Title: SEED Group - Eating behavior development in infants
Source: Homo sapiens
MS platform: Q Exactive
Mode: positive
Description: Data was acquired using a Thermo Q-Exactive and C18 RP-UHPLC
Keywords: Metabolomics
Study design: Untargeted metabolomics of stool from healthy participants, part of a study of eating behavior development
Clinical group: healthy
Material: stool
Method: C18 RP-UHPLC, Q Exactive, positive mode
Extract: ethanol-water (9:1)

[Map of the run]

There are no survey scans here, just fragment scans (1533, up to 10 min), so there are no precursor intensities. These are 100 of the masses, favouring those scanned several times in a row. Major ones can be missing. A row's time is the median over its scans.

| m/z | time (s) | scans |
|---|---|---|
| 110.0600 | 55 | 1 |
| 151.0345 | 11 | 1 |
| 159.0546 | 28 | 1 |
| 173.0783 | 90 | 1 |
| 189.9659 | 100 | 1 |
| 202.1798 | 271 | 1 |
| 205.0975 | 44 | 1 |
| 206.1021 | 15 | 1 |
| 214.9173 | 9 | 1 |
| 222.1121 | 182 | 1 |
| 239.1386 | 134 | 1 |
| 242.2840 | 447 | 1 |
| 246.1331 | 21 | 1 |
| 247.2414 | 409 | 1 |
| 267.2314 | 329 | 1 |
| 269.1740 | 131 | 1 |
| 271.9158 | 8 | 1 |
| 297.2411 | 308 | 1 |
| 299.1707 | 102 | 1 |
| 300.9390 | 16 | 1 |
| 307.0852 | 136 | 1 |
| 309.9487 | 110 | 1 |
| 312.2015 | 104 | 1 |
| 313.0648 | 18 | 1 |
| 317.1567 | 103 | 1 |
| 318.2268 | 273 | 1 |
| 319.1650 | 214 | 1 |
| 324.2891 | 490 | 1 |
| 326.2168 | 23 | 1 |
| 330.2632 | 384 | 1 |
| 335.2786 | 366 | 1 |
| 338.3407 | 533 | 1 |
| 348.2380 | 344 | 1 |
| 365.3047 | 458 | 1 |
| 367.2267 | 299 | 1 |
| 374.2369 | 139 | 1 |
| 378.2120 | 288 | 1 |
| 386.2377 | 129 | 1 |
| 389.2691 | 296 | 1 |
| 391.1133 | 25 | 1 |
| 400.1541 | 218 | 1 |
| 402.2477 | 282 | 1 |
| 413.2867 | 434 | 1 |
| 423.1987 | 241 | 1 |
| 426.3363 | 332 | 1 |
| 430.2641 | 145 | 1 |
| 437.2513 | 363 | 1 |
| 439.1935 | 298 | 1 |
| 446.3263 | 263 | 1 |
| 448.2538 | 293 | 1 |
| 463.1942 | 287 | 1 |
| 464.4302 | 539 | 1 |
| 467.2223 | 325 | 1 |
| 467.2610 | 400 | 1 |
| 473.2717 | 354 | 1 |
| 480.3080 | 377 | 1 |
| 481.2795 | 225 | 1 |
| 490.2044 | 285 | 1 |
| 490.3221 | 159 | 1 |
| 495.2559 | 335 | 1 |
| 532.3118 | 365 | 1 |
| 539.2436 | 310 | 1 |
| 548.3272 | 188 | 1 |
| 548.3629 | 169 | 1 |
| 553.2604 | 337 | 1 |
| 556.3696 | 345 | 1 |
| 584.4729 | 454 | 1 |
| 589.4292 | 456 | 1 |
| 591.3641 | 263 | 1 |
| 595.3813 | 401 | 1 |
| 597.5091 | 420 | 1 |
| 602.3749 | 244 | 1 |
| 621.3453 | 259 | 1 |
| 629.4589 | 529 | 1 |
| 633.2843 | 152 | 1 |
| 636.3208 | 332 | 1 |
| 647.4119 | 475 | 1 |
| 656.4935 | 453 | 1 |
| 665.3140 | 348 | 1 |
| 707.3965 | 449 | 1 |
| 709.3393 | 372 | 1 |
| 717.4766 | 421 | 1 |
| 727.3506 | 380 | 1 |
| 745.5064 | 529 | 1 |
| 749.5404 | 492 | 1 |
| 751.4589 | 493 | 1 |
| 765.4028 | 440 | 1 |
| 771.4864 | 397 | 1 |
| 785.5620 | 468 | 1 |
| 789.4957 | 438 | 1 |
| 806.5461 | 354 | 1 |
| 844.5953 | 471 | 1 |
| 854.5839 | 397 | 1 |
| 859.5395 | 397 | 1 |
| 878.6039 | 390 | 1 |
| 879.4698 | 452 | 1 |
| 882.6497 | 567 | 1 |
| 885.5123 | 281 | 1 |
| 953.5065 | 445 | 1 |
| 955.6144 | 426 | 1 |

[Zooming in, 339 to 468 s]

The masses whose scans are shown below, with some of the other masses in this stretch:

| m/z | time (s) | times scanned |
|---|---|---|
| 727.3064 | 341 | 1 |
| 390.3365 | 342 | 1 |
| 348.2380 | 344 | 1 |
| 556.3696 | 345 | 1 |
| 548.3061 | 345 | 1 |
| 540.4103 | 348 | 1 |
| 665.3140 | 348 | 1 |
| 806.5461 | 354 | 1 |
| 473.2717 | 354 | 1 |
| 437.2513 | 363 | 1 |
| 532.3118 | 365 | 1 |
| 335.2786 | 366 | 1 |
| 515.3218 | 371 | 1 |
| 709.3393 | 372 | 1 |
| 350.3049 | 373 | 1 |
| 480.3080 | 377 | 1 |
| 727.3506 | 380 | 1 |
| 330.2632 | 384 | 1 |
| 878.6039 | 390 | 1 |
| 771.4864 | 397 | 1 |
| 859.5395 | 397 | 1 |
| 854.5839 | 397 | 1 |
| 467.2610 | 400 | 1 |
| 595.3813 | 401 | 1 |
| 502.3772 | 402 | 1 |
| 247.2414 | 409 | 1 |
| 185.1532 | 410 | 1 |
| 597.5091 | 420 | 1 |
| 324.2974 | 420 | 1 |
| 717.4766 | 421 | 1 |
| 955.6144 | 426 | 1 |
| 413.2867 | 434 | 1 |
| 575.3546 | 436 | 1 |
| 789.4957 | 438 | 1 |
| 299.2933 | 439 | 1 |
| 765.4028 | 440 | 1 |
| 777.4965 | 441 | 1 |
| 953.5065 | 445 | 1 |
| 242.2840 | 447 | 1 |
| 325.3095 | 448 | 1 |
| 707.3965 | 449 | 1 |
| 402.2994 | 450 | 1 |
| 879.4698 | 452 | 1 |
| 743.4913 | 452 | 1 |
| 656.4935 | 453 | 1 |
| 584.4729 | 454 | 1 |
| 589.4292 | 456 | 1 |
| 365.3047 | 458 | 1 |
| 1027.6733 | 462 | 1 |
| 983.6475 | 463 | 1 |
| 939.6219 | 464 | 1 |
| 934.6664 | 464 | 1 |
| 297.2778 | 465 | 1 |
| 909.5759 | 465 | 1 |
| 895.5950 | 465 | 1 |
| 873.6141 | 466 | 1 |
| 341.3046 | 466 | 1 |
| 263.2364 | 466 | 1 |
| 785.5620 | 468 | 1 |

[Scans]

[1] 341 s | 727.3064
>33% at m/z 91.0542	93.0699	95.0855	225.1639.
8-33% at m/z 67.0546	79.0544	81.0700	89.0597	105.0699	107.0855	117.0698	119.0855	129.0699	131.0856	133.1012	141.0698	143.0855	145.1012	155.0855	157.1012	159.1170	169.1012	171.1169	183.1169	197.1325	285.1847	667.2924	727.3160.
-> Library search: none. Formula candidates: C25H51N4O20+, score 0.15. By mass alone: 171.1169 C13H15+, 169.1012 C13H13+, 159.1170 C12H15+, 157.1012 C12H13+, 155.0855 C12H11+, 145.1012 C11H13+, 143.0855 C11H11+, 141.0698 C11H9+, 131.0856 C10H11+, 129.0699 C10H9+, 119.0855 C9H11+, 117.0698 C9H9+, 107.0855 C8H11+, 105.0699 C8H9+, 95.0855 C7H11+, 93.0699 C7H9+, 91.0542 C7H7+, 89.0597 C4H9O2+, 81.0700 C6H9+, 79.0544 C6H7+, 67.0546 C5H7+.

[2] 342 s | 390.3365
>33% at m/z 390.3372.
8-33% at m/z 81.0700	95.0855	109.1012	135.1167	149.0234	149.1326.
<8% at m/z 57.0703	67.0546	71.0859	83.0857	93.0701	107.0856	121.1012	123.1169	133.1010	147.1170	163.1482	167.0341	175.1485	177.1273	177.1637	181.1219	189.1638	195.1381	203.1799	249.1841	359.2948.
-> Best ion formula, uncertain: C25H44NO2+. (p = 0.78). Likely class: Steroids and steroid derivatives.
Peak formulas, by exact mass:
57.0703: C4H9+
67.0546: C5H7+
71.0859: C5H11+
81.0700: C6H9+
83.0857: C6H11+
93.0701: C7H9+
95.0855: C7H11+
107.0856: C8H11+
109.1012: C8H13+
121.1012: C9H13+
123.1169: C9H15+
135.1167: C10H15+
147.1170: C11H15+
149.1326: C11H17+
163.1482: C12H19+
175.1485: C13H19+
177.1273: C12H17O+
177.1637: C13H21+
181.1219: C11H17O2+
189.1638: C14H21+
195.1381: C12H19O2+
203.1799: C15H23+
249.1841: C16H25O2+
359.2948: C24H39O2+
390.3372: C25H44NO2+ precursor

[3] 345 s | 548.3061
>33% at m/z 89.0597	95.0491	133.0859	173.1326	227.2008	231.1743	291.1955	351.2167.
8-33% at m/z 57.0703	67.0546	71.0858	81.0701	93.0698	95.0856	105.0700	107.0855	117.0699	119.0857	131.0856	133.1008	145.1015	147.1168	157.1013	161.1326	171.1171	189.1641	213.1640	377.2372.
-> C26H46NO11+; most likely C26H42O11 as [M+NH4]+. No structure assigned. (p = 0.90).
Peak formulas, by exact mass:
57.0703: C4H9+
67.0546: C5H7+
71.0858: C5H11+
81.0701: C6H9+
89.0597: C4H9O2+
93.0698: C7H9+
95.0491: C6H7O+
95.0856: C7H11+
105.0700: C8H9+
107.0855: C8H11+
117.0699: C9H9+
119.0857: C9H11+
131.0856: C10H11+
145.1015: C11H13+
147.1168: C11H15+
157.1013: C12H13+
161.1326: C12H17+
171.1171: C13H15+
173.1326: C13H17+
189.1641: C14H21+
213.1640: C16H21+
227.2008: C14H27O2+
231.1743: C16H23O+
291.1955: C18H27O3+
351.2167: C20H31O5+

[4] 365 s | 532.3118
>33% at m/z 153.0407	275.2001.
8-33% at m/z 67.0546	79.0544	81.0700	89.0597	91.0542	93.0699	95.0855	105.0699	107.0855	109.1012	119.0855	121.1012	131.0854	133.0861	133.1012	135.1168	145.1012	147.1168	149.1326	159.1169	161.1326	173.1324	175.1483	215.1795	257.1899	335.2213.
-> C26H46NO10+; most likely C26H42O10 as [M+NH4]+. No structure assigned. (p = 0.91).
Peak formulas, by exact mass:
67.0546: C5H7+
79.0544: C6H7+
81.0700: C6H9+
89.0597: C4H9O2+
91.0542: C7H7+
93.0699: C7H9+
95.0855: C7H11+
105.0699: C8H9+
107.0855: C8H11+
109.1012: C8H13+
119.0855: C9H11+
121.1012: C9H13+
131.0854: C10H11+
135.1168: C10H15+
145.1012: C11H13+
147.1168: C11H15+
149.1326: C11H17+
159.1169: C12H15+
161.1326: C12H17+
173.1324: C13H17+
175.1483: C13H19+
215.1795: C16H23+
257.1899: C18H25O+
275.2001: C18H27O2+
335.2213: C20H31O4+

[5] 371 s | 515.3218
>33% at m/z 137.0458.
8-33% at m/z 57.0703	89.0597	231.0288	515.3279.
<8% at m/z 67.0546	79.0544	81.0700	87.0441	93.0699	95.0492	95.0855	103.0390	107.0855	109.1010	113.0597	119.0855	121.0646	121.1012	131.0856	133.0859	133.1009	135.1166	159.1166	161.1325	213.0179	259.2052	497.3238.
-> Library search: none. No confident formula. By mass alone: 89.0597 C4H9O2+, 57.0703 C4H9+.

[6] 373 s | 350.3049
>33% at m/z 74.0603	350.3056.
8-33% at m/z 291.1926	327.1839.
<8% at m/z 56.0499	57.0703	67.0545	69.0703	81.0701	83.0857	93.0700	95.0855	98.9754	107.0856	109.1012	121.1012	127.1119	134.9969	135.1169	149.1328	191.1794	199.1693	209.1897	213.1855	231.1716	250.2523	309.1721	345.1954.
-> C22H40NO2+; most likely C22H39NO2 as [M+H]+. No structure assigned. (p = 0.72).
Peak formulas, by exact mass:
67.0545: C5H7+
74.0603: C3H8NO+
81.0701: C6H9+
93.0700: C7H9+
95.0855: C7H11+
107.0856: C8H11+
109.1012: C8H13+
121.1012: C9H13+
135.1169: C10H15+
191.1794: C14H23+
209.1897: C14H25O+
213.1855: C13H25O2+
250.2523: C17H32N+
350.3056: C22H40NO2+ precursor
Structure candidates for C22H39NO2 [M+H]+, most likely first:
CC12CCCCC1CCC1C2CCC2(C)C1CCC2(O)CNCCO 7%
something else 93%

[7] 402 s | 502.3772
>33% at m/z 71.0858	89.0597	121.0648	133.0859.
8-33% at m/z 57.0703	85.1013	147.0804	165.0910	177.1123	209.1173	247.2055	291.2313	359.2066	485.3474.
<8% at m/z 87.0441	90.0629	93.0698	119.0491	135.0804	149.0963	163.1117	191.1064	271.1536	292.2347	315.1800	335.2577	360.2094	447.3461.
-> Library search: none. No confident formula. By mass alone: 93.0698 C7H9+, 89.0597 C4H9O2+, 87.0441 C4H7O2+, 85.1013 C6H13+, 71.0858 C5H11+, 57.0703 C4H9+.

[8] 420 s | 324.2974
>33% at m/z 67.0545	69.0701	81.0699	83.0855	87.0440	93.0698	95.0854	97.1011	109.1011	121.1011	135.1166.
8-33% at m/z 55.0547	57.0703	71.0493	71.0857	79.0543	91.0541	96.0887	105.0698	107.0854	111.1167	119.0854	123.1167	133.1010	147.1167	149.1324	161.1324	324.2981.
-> Best ion formula, uncertain: C21H39O2+. What was isolated is the M+1 isotope of that ion. (p = 0.72)

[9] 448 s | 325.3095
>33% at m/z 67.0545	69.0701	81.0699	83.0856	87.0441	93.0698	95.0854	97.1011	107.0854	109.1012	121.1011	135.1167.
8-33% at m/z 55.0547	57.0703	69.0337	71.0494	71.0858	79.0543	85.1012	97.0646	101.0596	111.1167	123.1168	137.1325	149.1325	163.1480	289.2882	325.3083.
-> A weak lead: FA 21:1, C21H40O2, [M+H]+. (p = 0.68).
Peak formulas, by exact mass:
55.0547: C4H7+
57.0703: C4H9+
67.0545: C5H7+
69.0337: C4H5O+
69.0701: C5H9+
71.0494: C4H7O+
71.0858: C5H11+
79.0543: C6H7+
81.0699: C6H9+
83.0856: C6H11+
85.1012: C6H13+
87.0441: C4H7O2+
93.0698: C7H9+
95.0854: C7H11+
97.0646: C6H9O+
97.1011: C7H13+
101.0596: C5H9O2+
107.0854: C8H11+
109.1012: C8H13+
111.1167: C8H15+
121.1011: C9H13+
123.1168: C9H15+
135.1167: C10H15+
137.1325: C10H17+
149.1325: C11H17+
163.1480: C12H19+
289.2882: C21H37+
325.3083: C21H41O2+ precursor

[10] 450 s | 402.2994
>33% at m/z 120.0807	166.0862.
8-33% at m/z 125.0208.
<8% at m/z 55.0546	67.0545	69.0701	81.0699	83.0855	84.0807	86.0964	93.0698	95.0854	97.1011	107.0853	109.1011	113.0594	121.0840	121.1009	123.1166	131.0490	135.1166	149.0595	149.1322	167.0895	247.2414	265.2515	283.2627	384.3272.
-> A weak lead: FA 16:1 amide of phenylalanine, C25H39NO3, [M+H]+. (p = 0.67).
Peak formulas, by exact mass:
81.0699: C6H9+
84.0807: C5H10N+
95.0854: C7H11+
120.0807: C8H10N+
166.0862: C9H12NO2+

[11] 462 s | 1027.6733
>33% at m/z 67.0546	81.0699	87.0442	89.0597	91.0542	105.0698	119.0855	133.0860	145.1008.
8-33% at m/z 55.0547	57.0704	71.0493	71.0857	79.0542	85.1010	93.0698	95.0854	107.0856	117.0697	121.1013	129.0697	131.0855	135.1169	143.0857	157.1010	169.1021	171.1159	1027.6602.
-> C50H100NaO19+; most likely C50H100O19 as [M+Na]+. No structure assigned. This ion alone may not settle the call. (p = 0.76).
Peak formulas, by exact mass:
55.0547: C4H7+
57.0704: C4H9+
67.0546: C5H7+
71.0493: C4H7O+
71.0857: C5H11+
79.0542: C6H7+
81.0699: C6H9+
85.1010: C6H13+
87.0442: C4H7O2+
89.0597: C4H9O2+
91.0542: C7H7+
93.0698: C7H9+
95.0854: C7H11+
105.0698: C8H9+
107.0856: C8H11+
117.0697: C9H9+
119.0855: C9H11+
121.1013: C9H13+
129.0697: C10H9+
131.0855: C10H11+
135.1169: C10H15+
143.0857: C11H11+
145.1008: C11H13+
157.1010: C12H13+
171.1159: C13H15+

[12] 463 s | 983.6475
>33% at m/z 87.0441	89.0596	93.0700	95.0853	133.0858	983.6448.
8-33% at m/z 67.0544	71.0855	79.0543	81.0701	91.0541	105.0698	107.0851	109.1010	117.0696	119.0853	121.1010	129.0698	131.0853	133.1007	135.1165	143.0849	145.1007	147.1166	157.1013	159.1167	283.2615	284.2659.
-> C48H96NaO18+; most likely C48H96O18 as [M+Na]+. No structure assigned. This ion alone may not settle the call. (p = 0.86).
Peak formulas, by exact mass:
67.0544: C5H7+
71.0855: C5H11+
79.0543: C6H7+
81.0701: C6H9+
87.0441: C4H7O2+
89.0596: C4H9O2+
91.0541: C7H7+
93.0700: C7H9+
95.0853: C7H11+
105.0698: C8H9+
107.0851: C8H11+
109.1010: C8H13+
117.0696: C9H9+
119.0853: C9H11+
121.1010: C9H13+
129.0698: C10H9+
131.0853: C10H11+
135.1165: C10H15+
143.0849: C11H11+
145.1007: C11H13+
147.1166: C11H15+
157.1013: C12H13+
159.1167: C12H15+
283.2615: C18H35O2+
983.6448: C48H96NaO18+ precursor

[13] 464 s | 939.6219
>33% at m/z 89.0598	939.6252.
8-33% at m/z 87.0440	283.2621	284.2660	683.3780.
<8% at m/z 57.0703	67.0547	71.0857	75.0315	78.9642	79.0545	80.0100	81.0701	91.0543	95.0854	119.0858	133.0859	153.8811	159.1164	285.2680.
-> [M+Na]+ of C46H92O17; a weak lead is CCCCCCCCCCCCCCCC(=O)OCCOCCOCCOCCOCCOCCOCCOCCOCCOCCOCCOCCOCCOCCOCCO or something close to it. This ion alone may not settle the call. (p = 0.66).
Peak formulas, by exact mass:
57.0703: C4H9+
67.0547: C5H7+
71.0857: C5H11+
79.0545: C6H7+
81.0701: C6H9+
87.0440: C4H7O2+
89.0598: C4H9O2+
91.0543: C7H7+
95.0854: C7H11+
119.0858: C9H11+
159.1164: C12H15+
283.2621: C18H35O2+
683.3780: C30H60NaO15+
939.6252: C46H92NaO17+ precursor

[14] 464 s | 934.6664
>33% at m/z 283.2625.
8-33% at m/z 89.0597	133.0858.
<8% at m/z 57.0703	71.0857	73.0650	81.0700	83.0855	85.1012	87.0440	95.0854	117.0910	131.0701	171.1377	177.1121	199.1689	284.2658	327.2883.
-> Elutes with scan 13, and together they fit one molecule, C46H92O17, as [M+Na]+ there and [M+NH4]+ here. [M+NH4]+ of C46H92O17; probably CCCCCCCCCCCCCCCC(=O)OCCOCCOCCOCCOCCOCCOCCOCCOCCOCCOCCOCCOCCOCCOCCO or a near isomer. (p = 0.71). Likely class: Fatty Acyls.
Peak formulas, by exact mass:
87.0440: C4H7O2+
89.0597: C4H9O2+
283.2625: C18H35O2+

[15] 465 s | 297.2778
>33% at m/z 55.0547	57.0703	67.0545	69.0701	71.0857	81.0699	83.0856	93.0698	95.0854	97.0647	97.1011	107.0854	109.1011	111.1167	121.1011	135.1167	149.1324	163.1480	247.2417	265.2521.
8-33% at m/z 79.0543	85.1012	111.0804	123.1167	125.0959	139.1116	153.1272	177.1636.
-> A weak lead: FA 18:1 methyl ester, C19H36O2, [M+H]+. (p = 0.65).
Peak formulas, by exact mass:
55.0547: C4H7+
57.0703: C4H9+
67.0545: C5H7+
69.0701: C5H9+
71.0857: C5H11+
79.0543: C6H7+
81.0699: C6H9+
83.0856: C6H11+
85.1012: C6H13+
93.0698: C7H9+
95.0854: C7H11+
97.0647: C6H9O+
97.1011: C7H13+
107.0854: C8H11+
109.1011: C8H13+
111.0804: C7H11O+
111.1167: C8H15+
121.1011: C9H13+
123.1167: C9H15+
125.0959: C8H13O+
135.1167: C10H15+
139.1116: C9H15O+
149.1324: C11H17+
153.1272: C10H17O+
163.1480: C12H19+
247.2417: C18H31+
265.2521: C18H33O+

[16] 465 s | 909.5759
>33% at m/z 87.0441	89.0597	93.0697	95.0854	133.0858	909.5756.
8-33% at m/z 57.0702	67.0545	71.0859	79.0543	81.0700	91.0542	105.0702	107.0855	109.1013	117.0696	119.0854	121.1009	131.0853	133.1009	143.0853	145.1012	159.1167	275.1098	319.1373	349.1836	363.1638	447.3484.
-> C44H86NaO17+; most likely C44H86O17 as [M+Na]+. No structure assigned. This ion alone may not settle the call. (p = 0.79).
Peak formulas, by exact mass:
57.0702: C4H9+
67.0545: C5H7+
71.0859: C5H11+
79.0543: C6H7+
81.0700: C6H9+
87.0441: C4H7O2+
89.0597: C4H9O2+
91.0542: C7H7+
93.0697: C7H9+
95.0854: C7H11+
105.0702: C8H9+
107.0855: C8H11+
109.1013: C8H13+
117.0696: C9H9+
119.0854: C9H11+
121.1009: C9H13+
131.0853: C10H11+
143.0853: C11H11+
145.1012: C11H13+
159.1167: C12H15+
275.1098: C10H20NaO7+
447.3484: C28H47O4+
909.5756: C44H86NaO17+ precursor

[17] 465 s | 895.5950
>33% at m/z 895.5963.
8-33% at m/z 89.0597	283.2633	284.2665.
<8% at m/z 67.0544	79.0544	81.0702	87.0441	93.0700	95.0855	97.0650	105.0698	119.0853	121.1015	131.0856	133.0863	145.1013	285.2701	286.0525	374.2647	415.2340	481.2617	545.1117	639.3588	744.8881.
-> [M+Na]+ of C44H88O16; a weak lead is CCCCCCCCCCCCCCCC(=O)OCCOCCOCCOCCOCCOCCOCCOCCOCCOCCOCCOCCOCCOCCO or something close to it. This ion alone may not settle the call. (p = 0.57).
Peak formulas, by exact mass:
67.0544: C5H7+
79.0544: C6H7+
81.0702: C6H9+
87.0441: C4H7O2+
89.0597: C4H9O2+
93.0700: C7H9+
95.0855: C7H11+
97.0650: C6H9O+
105.0698: C8H9+
119.0853: C9H11+
121.1015: C9H13+
131.0856: C10H11+
145.1013: C11H13+
283.2633: C18H35O2+
415.2340: C21H35O8+
639.3588: C28H56NaO14+
895.5963: C44H88NaO16+ precursor

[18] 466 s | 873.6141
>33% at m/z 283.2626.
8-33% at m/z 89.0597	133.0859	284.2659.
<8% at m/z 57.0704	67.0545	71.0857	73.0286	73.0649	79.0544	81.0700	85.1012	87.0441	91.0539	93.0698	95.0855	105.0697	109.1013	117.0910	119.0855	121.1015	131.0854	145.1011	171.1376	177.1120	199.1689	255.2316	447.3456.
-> Appears at about the same time as scan 17, and together they fit one molecule, C44H88O16, as [M+Na]+ there and [M+H]+ here. [M+H]+ of C44H88O16; a weak lead is CCCCCCCCCCCCCCCC(=O)OCCOCCOCCOCCOCCOCCOCCOCCOCCOCCOCCOCCOCCOCCO or something close to it. (p = 0.62).
Peak formulas, by exact mass:
87.0441: C4H7O2+
89.0597: C4H9O2+
283.2626: C18H35O2+

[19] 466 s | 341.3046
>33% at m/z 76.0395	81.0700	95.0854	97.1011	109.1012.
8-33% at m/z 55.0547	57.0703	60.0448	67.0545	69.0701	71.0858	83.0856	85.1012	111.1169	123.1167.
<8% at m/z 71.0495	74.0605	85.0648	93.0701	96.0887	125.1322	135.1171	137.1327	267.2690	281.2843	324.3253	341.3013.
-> Ion formula C21H41O3+; adduct and structure open. (p = 1.00).
Peak formulas, by exact mass:
55.0547: C4H7+
57.0703: C4H9+
67.0545: C5H7+
69.0701: C5H9+
71.0858: C5H11+
81.0700: C6H9+
83.0856: C6H11+
85.1012: C6H13+
95.0854: C7H11+
97.1011: C7H13+
109.1012: C8H13+
111.1169: C8H15+
123.1167: C9H15+
137.1327: C10H17+
341.3013: C21H41O3+ precursor
Structure candidates for C21H40O3 [M+H]+, most likely first:
(2-heptadec-8-enyl-1,3-dioxolan-4-yl)methanol, CCCCCCCCC=CCCCCCCCC1OCC(CO)O1 14%
something else 86%

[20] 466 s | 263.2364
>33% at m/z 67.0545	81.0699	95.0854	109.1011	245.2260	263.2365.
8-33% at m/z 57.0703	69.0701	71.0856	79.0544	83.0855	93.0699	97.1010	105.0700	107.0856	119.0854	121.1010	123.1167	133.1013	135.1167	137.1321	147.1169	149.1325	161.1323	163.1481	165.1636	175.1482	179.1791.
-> Ion formula C18H31O+; adduct and structure open. (p = 1.00).
Peak formulas, by exact mass:
57.0703: C4H9+
67.0545: C5H7+
69.0701: C5H9+
71.0856: C5H11+
79.0544: C6H7+
81.0699: C6H9+
83.0855: C6H11+
93.0699: C7H9+
95.0854: C7H11+
97.1010: C7H13+
105.0700: C8H9+
107.0856: C8H11+
109.1011: C8H13+
119.0854: C9H11+
121.1010: C9H13+
123.1167: C9H15+
135.1167: C10H15+
137.1321: C10H17+
147.1169: C11H15+
149.1325: C11H17+
161.1323: C12H17+
163.1481: C12H19+
165.1636: C12H21+
175.1482: C13H19+
179.1791: C13H23+
245.2260: C18H29+
263.2365: C18H31O+ precursor

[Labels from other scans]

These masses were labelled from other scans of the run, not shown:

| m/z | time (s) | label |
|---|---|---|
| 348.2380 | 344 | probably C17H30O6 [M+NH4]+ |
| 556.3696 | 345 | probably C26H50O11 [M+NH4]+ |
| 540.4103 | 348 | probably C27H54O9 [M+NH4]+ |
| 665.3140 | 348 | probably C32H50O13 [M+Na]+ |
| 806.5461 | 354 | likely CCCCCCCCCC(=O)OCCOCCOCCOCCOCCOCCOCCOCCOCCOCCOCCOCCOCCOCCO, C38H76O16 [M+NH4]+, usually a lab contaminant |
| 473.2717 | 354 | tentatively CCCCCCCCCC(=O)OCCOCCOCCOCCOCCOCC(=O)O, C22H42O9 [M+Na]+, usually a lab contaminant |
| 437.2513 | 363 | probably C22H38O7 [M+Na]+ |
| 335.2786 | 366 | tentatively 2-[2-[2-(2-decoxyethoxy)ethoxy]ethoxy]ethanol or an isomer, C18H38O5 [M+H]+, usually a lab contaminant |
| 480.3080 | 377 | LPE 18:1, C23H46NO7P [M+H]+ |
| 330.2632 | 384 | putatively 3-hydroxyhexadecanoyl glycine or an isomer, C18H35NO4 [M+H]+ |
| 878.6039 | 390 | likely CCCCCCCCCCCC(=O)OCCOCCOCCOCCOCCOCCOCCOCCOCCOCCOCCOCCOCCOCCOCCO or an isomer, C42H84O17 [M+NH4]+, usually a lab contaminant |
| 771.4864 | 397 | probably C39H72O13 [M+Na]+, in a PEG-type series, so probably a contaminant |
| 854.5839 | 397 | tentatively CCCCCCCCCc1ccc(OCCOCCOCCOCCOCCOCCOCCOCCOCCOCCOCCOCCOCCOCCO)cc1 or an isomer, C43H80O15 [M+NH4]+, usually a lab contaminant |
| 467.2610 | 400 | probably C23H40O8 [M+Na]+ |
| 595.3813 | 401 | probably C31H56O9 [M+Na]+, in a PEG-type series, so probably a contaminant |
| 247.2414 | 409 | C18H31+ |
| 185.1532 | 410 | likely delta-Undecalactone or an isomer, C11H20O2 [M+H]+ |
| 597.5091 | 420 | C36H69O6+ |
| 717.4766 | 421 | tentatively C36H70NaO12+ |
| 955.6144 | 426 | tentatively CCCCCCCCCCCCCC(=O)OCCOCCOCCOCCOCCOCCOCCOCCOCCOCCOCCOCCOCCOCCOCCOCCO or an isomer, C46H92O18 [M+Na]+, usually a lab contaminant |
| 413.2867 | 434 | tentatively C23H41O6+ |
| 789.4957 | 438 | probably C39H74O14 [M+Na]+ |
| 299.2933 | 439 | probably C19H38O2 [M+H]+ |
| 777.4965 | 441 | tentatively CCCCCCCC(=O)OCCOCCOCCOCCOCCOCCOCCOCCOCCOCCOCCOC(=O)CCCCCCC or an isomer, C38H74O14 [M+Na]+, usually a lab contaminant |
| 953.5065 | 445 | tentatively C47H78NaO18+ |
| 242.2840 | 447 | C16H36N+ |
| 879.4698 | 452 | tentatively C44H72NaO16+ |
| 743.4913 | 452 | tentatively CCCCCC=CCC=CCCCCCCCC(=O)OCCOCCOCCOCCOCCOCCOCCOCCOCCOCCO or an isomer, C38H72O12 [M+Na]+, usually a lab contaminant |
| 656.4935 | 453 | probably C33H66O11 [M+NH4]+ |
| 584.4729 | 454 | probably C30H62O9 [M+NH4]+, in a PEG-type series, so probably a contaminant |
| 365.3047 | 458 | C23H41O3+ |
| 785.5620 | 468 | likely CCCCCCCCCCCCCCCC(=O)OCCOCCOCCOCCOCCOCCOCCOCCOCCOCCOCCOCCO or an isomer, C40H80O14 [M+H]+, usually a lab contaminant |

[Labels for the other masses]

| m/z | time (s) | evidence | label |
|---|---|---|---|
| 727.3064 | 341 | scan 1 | unassigned |
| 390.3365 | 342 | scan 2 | tentatively C25H44NO2+ |
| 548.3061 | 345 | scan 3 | probably C26H42O11 [M+NH4]+ |
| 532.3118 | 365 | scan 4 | probably C26H42O10 [M+NH4]+ |
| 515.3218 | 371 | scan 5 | unassigned |
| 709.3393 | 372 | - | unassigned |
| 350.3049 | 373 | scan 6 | probably C22H39NO2 [M+H]+ |
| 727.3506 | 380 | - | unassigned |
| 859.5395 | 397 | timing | probably [M+Na]+ of the molecule that gives 854.5839 (C43H80O15), usually a lab contaminant |
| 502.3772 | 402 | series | probably a PEG-type polymer or detergent, one of a series 44.026 Da apart in neutral mass |
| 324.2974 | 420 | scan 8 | perhaps an isotope peak of C21H39O2+ |
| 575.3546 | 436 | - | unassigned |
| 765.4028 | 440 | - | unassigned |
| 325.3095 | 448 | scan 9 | tentatively FA 21:1, C21H40O2 [M+H]+ |
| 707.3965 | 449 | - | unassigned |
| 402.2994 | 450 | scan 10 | tentatively FA 16:1 amide of phenylalanine, C25H39NO3 [M+H]+ |
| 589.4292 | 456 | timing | probably [M+Na]+ of the molecule that gives 584.4729 (C30H62O9), in a PEG-type series, so probably a contaminant |
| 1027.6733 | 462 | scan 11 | probably C50H100O19 [M+Na]+ |
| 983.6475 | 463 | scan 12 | probably C48H96O18 [M+Na]+ |
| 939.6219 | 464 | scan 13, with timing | probably [M+Na]+ of the molecule that gives 934.6664 (C46H92O17), usually a lab contaminant |
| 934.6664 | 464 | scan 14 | likely CCCCCCCCCCCCCCCC(=O)OCCOCCOCCOCCOCCOCCOCCOCCOCCOCCOCCOCCOCCOCCOCCO or an isomer, C46H92O17 [M+NH4]+, usually a lab contaminant |
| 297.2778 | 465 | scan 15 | tentatively FA 18:1 methyl ester, C19H36O2 [M+H]+ |
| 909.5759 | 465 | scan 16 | probably C44H86O17 [M+Na]+ |
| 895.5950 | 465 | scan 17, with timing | probably [M+Na]+ of the molecule that gives 873.6141 (C44H88O16), usually a lab contaminant |
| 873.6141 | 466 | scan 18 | tentatively CCCCCCCCCCCCCCCC(=O)OCCOCCOCCOCCOCCOCCOCCOCCOCCOCCOCCOCCOCCOCCO or an isomer, C44H88O16 [M+H]+, usually a lab contaminant |
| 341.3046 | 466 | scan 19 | C21H41O3+ |
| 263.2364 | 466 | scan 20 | C18H31O+ |

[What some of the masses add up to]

- At 397 s, 2 masses probably come from one molecule, tentatively CCCCCCCCCc1ccc(OCCOCCOCCOCCOCCOCCOCCOCCOCCOCCOCCOCCOCCOCCO)cc1 or an isomer (C43H80O15), usually a lab contaminant: 854.5839 [M+NH4]+ and 859.5395 [M+Na]+.
- At 454 s, 2 masses probably come from one molecule, C30H62O9, in a PEG-type series, so probably a contaminant: 584.4729 [M+NH4]+ and 589.4292 [M+Na]+.
- At 464 s, 2 masses probably come from one molecule, likely CCCCCCCCCCCCCCCC(=O)OCCOCCOCCOCCOCCOCCOCCOCCOCCOCCOCCOCCOCCOCCOCCO or an isomer (C46H92O17), usually a lab contaminant: 934.6664 [M+NH4]+ and 939.6219 [M+Na]+.
- At 466 s, 2 masses probably come from one molecule, tentatively CCCCCCCCCCCCCCCC(=O)OCCOCCOCCOCCOCCOCCOCCOCCOCCOCCOCCOCCOCCOCCO or an isomer (C44H88O16), usually a lab contaminant: 873.6141 [M+H]+ and 895.5950 [M+Na]+.